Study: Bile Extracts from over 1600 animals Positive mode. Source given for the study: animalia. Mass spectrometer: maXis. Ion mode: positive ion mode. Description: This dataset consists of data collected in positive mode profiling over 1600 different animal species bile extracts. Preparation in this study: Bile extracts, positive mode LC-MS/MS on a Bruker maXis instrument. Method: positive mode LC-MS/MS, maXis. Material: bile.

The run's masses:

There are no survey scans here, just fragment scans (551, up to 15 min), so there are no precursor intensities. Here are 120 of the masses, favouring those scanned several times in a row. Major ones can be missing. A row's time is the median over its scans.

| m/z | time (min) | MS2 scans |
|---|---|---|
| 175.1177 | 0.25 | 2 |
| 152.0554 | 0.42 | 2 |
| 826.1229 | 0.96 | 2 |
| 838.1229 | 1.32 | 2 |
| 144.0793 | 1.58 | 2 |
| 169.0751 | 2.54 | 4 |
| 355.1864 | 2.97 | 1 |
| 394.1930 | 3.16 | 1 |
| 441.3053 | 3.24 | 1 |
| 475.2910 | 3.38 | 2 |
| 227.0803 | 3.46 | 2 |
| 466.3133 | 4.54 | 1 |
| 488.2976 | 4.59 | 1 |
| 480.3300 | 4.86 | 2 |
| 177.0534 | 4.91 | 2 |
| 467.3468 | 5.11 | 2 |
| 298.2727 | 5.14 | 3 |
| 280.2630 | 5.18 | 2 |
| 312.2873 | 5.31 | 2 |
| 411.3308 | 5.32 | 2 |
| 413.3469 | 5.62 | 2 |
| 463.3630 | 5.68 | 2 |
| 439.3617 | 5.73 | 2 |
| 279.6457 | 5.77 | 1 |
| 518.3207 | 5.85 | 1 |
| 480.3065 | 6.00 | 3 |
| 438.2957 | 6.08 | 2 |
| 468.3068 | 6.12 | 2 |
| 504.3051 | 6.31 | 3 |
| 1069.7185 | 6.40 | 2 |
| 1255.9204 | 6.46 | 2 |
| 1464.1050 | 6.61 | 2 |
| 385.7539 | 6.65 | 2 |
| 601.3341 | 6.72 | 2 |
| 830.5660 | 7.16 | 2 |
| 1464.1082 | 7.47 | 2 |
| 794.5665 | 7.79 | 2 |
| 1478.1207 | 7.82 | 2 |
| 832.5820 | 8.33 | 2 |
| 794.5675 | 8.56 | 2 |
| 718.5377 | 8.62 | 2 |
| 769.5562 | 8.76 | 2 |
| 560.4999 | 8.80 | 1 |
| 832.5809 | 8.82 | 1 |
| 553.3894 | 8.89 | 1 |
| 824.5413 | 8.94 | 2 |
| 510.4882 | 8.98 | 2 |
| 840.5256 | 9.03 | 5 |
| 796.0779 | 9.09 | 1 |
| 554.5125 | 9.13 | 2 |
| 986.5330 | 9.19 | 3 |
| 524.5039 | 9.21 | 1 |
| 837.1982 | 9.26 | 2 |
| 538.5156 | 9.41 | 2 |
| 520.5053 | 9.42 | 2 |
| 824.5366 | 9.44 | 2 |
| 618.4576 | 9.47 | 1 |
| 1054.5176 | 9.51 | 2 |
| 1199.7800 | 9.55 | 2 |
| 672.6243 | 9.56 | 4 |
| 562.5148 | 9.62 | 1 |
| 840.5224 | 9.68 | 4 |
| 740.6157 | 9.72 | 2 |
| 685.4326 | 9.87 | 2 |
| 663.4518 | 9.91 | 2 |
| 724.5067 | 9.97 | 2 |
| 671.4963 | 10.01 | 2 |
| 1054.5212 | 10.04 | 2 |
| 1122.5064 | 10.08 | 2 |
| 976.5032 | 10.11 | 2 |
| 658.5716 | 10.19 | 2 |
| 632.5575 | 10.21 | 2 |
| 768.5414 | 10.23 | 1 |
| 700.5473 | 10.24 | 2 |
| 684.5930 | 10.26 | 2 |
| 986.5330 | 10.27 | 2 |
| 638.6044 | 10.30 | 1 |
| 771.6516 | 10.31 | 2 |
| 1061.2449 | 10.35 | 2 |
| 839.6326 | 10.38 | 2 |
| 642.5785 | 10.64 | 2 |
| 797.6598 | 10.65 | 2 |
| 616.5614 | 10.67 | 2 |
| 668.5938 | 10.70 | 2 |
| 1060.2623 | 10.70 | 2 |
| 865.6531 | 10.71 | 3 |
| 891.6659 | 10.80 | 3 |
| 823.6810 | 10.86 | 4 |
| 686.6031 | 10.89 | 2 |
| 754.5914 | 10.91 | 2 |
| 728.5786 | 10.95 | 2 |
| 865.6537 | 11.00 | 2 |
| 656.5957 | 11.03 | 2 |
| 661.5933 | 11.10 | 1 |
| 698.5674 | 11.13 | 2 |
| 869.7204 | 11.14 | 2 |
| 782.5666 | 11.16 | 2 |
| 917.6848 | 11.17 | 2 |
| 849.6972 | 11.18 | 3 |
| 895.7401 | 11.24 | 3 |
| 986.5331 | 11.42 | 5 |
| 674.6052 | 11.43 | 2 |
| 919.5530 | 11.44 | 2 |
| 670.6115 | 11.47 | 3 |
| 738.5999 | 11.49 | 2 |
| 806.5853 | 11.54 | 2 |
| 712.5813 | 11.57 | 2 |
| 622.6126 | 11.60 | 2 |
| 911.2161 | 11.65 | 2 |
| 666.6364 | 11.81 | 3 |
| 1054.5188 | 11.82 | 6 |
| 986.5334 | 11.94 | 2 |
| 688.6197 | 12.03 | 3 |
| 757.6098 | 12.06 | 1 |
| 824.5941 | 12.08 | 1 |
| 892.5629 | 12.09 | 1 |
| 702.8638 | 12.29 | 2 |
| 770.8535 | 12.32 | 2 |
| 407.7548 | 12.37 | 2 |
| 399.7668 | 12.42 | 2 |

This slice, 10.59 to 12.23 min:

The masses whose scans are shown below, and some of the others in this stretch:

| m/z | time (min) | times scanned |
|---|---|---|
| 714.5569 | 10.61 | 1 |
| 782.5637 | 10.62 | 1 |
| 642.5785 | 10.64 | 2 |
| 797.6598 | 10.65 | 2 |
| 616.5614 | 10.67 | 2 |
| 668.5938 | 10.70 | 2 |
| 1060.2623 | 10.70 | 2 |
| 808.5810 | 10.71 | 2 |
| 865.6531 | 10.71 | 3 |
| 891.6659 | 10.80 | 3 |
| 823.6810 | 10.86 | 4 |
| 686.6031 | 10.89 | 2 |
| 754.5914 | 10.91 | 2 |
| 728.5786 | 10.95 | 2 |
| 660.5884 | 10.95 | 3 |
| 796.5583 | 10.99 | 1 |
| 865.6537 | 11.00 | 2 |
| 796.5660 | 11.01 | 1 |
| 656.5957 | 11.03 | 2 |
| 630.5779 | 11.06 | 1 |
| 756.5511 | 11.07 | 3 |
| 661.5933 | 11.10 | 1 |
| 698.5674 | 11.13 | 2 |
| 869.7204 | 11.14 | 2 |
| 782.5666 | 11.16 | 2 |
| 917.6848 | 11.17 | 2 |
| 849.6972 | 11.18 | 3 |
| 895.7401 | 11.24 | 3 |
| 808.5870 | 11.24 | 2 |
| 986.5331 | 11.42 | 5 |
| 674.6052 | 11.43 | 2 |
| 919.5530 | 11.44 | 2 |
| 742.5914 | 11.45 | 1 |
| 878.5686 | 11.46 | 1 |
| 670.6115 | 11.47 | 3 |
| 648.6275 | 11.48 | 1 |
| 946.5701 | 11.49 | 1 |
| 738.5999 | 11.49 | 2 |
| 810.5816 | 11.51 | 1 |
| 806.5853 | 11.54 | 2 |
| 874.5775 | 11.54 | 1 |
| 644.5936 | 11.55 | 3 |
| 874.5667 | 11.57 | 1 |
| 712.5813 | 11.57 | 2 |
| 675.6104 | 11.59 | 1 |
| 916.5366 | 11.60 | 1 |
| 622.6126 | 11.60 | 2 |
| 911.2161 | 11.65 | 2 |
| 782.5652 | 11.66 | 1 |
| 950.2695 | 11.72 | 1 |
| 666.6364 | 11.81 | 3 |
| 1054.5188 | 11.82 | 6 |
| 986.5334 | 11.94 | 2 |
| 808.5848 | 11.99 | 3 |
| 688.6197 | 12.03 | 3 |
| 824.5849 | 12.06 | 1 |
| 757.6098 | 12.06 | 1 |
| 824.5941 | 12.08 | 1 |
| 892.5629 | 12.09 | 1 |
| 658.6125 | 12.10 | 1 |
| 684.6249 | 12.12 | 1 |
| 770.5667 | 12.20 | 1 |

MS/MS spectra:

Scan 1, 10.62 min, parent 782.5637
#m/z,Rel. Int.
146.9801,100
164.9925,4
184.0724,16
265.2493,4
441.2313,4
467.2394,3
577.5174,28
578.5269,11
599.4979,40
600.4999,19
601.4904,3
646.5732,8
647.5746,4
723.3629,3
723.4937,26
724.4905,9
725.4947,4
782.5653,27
The ion is C42H82NNaO8P+. Estimated probability 1.00. Likely class: Glycerophospholipids.
Peak assignments:
782.5653: C42H82NNaO8P+ precursor
724.4905: C38H72NNaO8P+ (loss of C4H10)
723.4937: C39H73NaO8P+ (loss of C3H9N)
146.9801: C2H5NaO4P+

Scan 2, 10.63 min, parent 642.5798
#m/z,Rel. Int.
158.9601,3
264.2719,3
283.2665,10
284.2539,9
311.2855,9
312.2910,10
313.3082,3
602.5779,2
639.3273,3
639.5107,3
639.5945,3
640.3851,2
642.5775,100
Ion formula probably C42H76NO3+. A better scan would help confirm this.

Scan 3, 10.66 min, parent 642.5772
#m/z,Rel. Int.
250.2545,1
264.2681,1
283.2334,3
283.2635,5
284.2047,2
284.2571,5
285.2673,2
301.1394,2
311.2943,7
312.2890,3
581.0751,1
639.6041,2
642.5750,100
A weak lead: Cer 42:5;O2, C42H75NO3, [M+H]+. A better scan would help confirm this. Estimated probability 0.69.
Peak assignments:
642.5750: C42H76NO3+ precursor
312.2890: C19H38NO2+
311.2943: C20H39O2+
284.2571: C17H34NO2+
283.2635: C18H35O2+
264.2681: C18H34N+

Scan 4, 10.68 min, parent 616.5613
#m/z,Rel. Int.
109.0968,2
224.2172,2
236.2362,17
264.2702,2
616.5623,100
A weak lead: Cer 40:4;O2, C40H73NO3, [M+H]+. Estimated probability 0.65.
Peak assignments:
616.5623: C40H74NO3+ precursor
236.2362: C16H30N+

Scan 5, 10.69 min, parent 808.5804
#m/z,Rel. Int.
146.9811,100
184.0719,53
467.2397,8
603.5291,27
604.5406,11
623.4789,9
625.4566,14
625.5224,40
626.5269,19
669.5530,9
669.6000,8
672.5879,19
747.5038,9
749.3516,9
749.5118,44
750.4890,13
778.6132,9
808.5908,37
Ion formula probably C44H84NNaO8P+. Estimated probability 0.76. Likely class: Glycerophospholipids.
Peak assignments:
749.5118: C41H75NaO8P+ (loss of C3H9N)
146.9811: C2H5NaO4P+

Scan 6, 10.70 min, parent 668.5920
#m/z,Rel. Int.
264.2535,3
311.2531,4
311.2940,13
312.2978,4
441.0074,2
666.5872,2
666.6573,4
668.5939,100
Reads as inorganic or metal-containing ion. A better scan would help confirm this. Estimated probability 0.77.

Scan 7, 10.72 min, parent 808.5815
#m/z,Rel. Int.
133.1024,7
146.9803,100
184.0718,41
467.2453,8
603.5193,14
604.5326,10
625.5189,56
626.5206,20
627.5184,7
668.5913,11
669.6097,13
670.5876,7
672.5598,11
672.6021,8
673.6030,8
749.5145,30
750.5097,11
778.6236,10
Ion formula probably C46H83NO8P+. Estimated probability 0.76. Likely class: Glycerophospholipids.
Peak assignments:
750.5097: C42H73NO8P+ (loss of C4H10)
749.5145: C43H74O8P+ (loss of C3H9N)
672.5598: C39H79NO5P+ (loss of C7H4O3)
184.0718: C5H15NO4P+

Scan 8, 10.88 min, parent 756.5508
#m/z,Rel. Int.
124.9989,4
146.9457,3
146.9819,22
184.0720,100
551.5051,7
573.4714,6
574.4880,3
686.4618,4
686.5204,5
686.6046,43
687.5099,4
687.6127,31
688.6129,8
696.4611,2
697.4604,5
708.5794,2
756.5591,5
C42H79NO8P+; most likely C42H78NO8P as [M+H]+. No structure assigned. Estimated probability 0.78. Likely class: Glycerophospholipids.
Peak assignments:
551.5051: C35H67O4+
184.0720: C5H15NO4P+
146.9819: C4H4O4P+

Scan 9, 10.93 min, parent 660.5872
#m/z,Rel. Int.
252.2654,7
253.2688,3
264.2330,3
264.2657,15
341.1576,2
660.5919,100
C40H79NNaO4+; most likely C40H79NO4 as [M+Na]+. No structure assigned. A better scan would help confirm this. Estimated probability 0.71.
Peak assignments:
660.5919: C40H79NNaO4+ precursor
264.2330: C17H30NO+
252.2654: C17H34N+

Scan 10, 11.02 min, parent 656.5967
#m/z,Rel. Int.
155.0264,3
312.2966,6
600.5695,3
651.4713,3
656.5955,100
The ion is C41H79NNaO3+. Another ion of the same compound would help confirm this.

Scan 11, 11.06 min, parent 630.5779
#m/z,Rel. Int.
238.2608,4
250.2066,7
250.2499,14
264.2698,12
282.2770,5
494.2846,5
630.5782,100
A weak lead: Cer 41:4;O2, C41H75NO3, [M+H]+. Estimated probability 0.59.
Peak assignments:
630.5782: C41H76NO3+ precursor
282.2770: C18H36NO+
264.2698: C18H34N+
250.2499: C17H32N+

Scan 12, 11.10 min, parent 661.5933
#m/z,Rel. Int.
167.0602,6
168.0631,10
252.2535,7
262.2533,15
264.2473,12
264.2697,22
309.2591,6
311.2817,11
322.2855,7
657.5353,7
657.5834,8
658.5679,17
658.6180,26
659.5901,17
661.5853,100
Ion formula probably C40H79NNaO4+. What was isolated is the M+1 isotope of that ion.

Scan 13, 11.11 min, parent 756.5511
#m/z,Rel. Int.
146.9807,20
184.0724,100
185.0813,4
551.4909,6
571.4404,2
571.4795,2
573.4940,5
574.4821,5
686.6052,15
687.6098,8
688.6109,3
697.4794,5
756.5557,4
C42H79NO8P+; most likely C42H78NO8P as [M+H]+. No structure assigned. Estimated probability 0.90. Likely class: Glycerophospholipids.
Peak assignments:
697.4794: C39H70O8P+ (loss of C3H9N)
574.4821: C36H64NO4+ (loss of C6H15O4P)
184.0724: C5H15NO4P+

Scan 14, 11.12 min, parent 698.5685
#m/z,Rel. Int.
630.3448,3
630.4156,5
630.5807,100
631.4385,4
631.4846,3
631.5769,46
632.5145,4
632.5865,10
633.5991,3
Reads as inorganic or metal-containing ion. Estimated probability 0.80.

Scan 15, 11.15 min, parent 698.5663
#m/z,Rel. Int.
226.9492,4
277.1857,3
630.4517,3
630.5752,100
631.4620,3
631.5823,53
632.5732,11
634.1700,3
Reads as inorganic or metal-containing ion. Estimated probability 0.80.

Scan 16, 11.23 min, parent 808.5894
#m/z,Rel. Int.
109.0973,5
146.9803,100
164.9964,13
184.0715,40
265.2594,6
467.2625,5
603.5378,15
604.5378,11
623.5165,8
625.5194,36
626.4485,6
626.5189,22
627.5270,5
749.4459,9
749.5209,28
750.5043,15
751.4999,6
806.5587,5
Ion formula probably C46H83NO8P+. A better scan would help confirm this.

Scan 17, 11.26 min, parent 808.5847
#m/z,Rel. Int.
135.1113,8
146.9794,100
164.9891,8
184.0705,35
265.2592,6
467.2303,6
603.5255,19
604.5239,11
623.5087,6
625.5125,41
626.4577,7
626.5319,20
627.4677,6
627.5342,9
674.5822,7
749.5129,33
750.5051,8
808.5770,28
Ion formula probably C46H83NO8P+. Estimated probability 0.76.
Peak assignments:
808.5770: C46H83NO8P+ precursor
750.5051: C42H73NO8P+ (loss of C4H10)
749.5129: C43H74O8P+ (loss of C3H9N)
184.0705: C5H15NO4P+

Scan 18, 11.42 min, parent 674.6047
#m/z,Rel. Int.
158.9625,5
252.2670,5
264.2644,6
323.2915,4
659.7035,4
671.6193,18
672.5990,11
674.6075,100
Reads as inorganic or metal-containing ion. A better scan would help confirm this. Estimated probability 0.78.

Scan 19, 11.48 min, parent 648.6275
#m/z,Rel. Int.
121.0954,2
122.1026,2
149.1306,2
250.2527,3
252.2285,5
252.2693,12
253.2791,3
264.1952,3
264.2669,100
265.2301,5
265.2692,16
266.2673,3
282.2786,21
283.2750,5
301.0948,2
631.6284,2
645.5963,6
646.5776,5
[M+H]+ of Cer 18:1;O2/24:1, C42H81NO3 (rule-based lipid annotation).
Peak assignments:
282.2786: C18H36NO+
264.2669: C18H34N+
252.2693: C17H34N+
252.2285: C16H30NO+

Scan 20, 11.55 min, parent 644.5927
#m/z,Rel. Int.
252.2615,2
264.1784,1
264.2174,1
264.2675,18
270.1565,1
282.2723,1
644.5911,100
C40H79NNaO3+; most likely C40H79NO3 as [M+Na]+. No structure assigned. Estimated probability 0.73. Likely class: Sphingolipids.

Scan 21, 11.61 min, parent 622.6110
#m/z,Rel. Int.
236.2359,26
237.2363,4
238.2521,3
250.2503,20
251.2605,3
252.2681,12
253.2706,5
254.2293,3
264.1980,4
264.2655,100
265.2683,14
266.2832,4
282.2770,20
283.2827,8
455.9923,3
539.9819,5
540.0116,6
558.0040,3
Appears at about the same time as scan 20, and the two masses fit one molecule, C40H79NO3, as [M+Na]+ there and [M+H]+ here. Level 3: Cer 18:1;O2/22:0 | C40H79NO3 | [M+H]+.
Peak assignments:
282.2770: C18H36NO+
266.2832: C18H36N+
264.2655: C18H34N+
252.2681: C17H34N+
250.2503: C17H32N+
236.2359: C16H30N+

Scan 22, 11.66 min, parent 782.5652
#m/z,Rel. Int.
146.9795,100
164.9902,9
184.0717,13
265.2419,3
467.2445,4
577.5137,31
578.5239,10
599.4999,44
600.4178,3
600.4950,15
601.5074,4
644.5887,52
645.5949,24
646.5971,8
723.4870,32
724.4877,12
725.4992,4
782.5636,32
Ion formula probably C42H82NNaO8P+. Estimated probability 0.60. Likely class: Glycerophospholipids.
Peak assignments:
782.5636: C42H82NNaO8P+ precursor
725.4992: C39H75NaO8P+ (loss of C3H7N)
723.4870: C39H73NaO8P+ (loss of C3H9N)
600.4950: C36H67NNaO4+ (loss of C6H15O4P)
164.9902: C2H7NaO5P+

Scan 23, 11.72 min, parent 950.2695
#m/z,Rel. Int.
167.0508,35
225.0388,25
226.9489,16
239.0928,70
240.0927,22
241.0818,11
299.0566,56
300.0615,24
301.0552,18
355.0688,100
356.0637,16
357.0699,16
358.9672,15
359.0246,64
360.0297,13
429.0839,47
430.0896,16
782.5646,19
Reads as siloxane background ion. A better scan would help confirm this. Estimated probability 0.93.

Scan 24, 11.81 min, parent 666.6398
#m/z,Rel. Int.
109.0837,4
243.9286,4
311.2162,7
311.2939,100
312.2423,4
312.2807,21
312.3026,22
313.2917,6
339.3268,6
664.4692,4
Ion formula probably C42H84NO4+. A better scan would help confirm this. Estimated probability 0.76.
Peak assignments:
339.3268: C22H43O2+
311.2939: C20H39O2+
Ranked candidates for C42H84NO4 [M]+:
dimethylbis[2-(octadecanoyloxy)ethyl]azanium, CCCCCCCCCCCCCCCCCC(=O)OCC[N+](C)(C)CCOC(=O)CCCCCCCCCCCCCCCCC 0.11
other 0.89

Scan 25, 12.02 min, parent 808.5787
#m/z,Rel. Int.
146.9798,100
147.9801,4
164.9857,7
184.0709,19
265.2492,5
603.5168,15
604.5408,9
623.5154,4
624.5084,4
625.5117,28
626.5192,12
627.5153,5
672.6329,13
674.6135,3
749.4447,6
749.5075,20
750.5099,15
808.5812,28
A weak lead: PC 36:2, C44H84NO8P, [M+Na]+. Estimated probability 0.58.
Peak assignments:
808.5812: C44H84NNaO8P+ precursor
749.5075: C41H75NaO8P+ (loss of C3H9N)
147.9801: C3H3NO4P+
146.9798: C2H5NaO4P+

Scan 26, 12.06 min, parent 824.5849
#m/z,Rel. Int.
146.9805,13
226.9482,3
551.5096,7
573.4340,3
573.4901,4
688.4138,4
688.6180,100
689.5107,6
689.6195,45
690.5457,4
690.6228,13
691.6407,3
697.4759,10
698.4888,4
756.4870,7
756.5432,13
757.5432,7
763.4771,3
A weak lead: PC 38:5;O, C46H82NO9P, [M+H]+. A better scan would help confirm this. Estimated probability 0.51.
Peak assignments:
697.4759: C39H70O8P+ (loss of C7H13NO)
573.4901: C37H65O4+

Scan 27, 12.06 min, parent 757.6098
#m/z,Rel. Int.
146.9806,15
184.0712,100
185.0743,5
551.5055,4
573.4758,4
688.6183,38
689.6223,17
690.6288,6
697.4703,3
C43H86N2O6P+; most likely C43H85N2O6P as [M+H]+. No structure assigned. Estimated probability 0.91. Likely class: Sphingolipids.
Peak assignments:
184.0712: C5H15NO4P+

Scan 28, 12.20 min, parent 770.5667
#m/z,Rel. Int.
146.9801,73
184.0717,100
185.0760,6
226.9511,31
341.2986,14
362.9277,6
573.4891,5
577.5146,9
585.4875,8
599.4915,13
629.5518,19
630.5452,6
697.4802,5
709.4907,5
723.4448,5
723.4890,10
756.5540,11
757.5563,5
The ion is C43H81NO8P+. Estimated probability 0.98. Likely class: Glycerophospholipids.
Peak assignments:
756.5540: C42H79NO8P+ (loss of CH2)
697.4802: C39H70O8P+ (loss of C4H11N)
630.5452: C40H72NO4+ (loss of C3H9O4P)
629.5518: C41H73O4+ (loss of C2H8NO4P)
585.4875: C38H65O4+
577.5146: C37H69O4+ (loss of C6H12NO4P)
573.4891: C37H65O4+ (loss of C6H16NO4P)
184.0717: C5H15NO4P+

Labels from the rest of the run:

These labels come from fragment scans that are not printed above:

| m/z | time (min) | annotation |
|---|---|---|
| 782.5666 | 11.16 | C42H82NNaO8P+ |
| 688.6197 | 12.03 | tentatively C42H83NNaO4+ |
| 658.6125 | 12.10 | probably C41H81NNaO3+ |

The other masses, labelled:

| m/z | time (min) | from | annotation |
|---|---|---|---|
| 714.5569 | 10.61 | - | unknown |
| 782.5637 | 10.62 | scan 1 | C42H82NNaO8P+ |
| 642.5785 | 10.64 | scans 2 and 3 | tentatively Cer 42:5;O2, C42H75NO3 [M+H]+ |
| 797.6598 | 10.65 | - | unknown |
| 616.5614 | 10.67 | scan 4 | tentatively Cer 40:4;O2, C40H73NO3 [M+H]+ |
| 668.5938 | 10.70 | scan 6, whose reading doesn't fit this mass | unknown |
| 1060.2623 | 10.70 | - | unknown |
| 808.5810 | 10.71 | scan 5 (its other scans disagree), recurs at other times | tentatively C44H84NNaO8P+ (perhaps background, or a peak's tail) |
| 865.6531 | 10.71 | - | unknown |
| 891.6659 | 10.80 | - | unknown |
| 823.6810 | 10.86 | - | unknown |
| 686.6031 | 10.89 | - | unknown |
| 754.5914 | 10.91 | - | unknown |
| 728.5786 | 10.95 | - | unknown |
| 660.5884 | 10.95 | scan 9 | probably C40H79NO4 [M+Na]+ |
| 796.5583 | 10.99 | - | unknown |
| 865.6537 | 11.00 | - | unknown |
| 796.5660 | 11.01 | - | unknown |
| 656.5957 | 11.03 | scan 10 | probably C41H79NNaO3+ |
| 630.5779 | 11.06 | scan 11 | tentatively Cer 41:4;O2, C41H75NO3 [M+H]+ |
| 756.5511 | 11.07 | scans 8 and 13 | probably C42H78NO8P [M+H]+ |
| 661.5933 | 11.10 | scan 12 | perhaps an isotope peak of C40H79NNaO4+ |
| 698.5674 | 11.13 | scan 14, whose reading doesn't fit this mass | unknown |
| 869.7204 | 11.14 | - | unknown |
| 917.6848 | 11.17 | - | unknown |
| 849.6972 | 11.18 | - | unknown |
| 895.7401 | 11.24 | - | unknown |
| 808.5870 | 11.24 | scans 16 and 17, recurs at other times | tentatively C46H83NO8P+ (perhaps background, or a peak's tail) |
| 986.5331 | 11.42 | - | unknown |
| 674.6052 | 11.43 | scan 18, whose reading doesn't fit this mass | unknown |
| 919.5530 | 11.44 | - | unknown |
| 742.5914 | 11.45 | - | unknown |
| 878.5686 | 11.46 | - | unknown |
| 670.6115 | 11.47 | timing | probably [M+Na]+ of the molecule that gives 648.6275 (Cer 18:1;O2/24:1) |
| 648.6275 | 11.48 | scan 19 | Cer 18:1;O2/24:1, C42H81NO3 [M+H]+ |
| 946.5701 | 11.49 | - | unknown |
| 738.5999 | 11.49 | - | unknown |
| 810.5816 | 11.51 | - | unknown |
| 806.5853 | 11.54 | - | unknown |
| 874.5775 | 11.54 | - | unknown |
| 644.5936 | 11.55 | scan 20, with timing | probably [M+Na]+ of the molecule that gives 622.6126 (Cer 18:1;O2/22:0) |
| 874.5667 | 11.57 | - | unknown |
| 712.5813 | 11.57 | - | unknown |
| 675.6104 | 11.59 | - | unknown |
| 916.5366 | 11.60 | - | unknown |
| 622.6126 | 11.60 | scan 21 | Cer 18:1;O2/22:0, C40H79NO3 [M+H]+ |
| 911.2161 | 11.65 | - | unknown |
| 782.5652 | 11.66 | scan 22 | tentatively C42H82NNaO8P+ |
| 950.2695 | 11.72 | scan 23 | probably a siloxane background ion |
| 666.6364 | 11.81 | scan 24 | tentatively C42H84NO4+ |
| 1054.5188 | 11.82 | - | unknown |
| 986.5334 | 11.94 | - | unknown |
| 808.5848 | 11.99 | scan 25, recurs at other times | tentatively PC 36:2, C44H84NO8P [M+Na]+ (perhaps background, or a peak's tail) |
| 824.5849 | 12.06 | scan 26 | tentatively PC 38:5;O, C46H82NO9P [M+H]+ |
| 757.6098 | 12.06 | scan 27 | probably C43H85N2O6P [M+H]+ |
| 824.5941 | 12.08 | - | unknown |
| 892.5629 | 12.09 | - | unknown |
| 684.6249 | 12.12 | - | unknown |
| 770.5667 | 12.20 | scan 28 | C43H81NO8P+ |

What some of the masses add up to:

- At 11.48 min, 2 masses probably come from one molecule, Cer 18:1;O2/24:1 (C42H81NO3): 648.6275 [M+H]+ and 670.6115 [M+Na]+.
- At 11.60 min, 2 masses probably come from one molecule, Cer 18:1;O2/22:0 (C40H79NO3): 622.6126 [M+H]+ and 644.5936 [M+Na]+.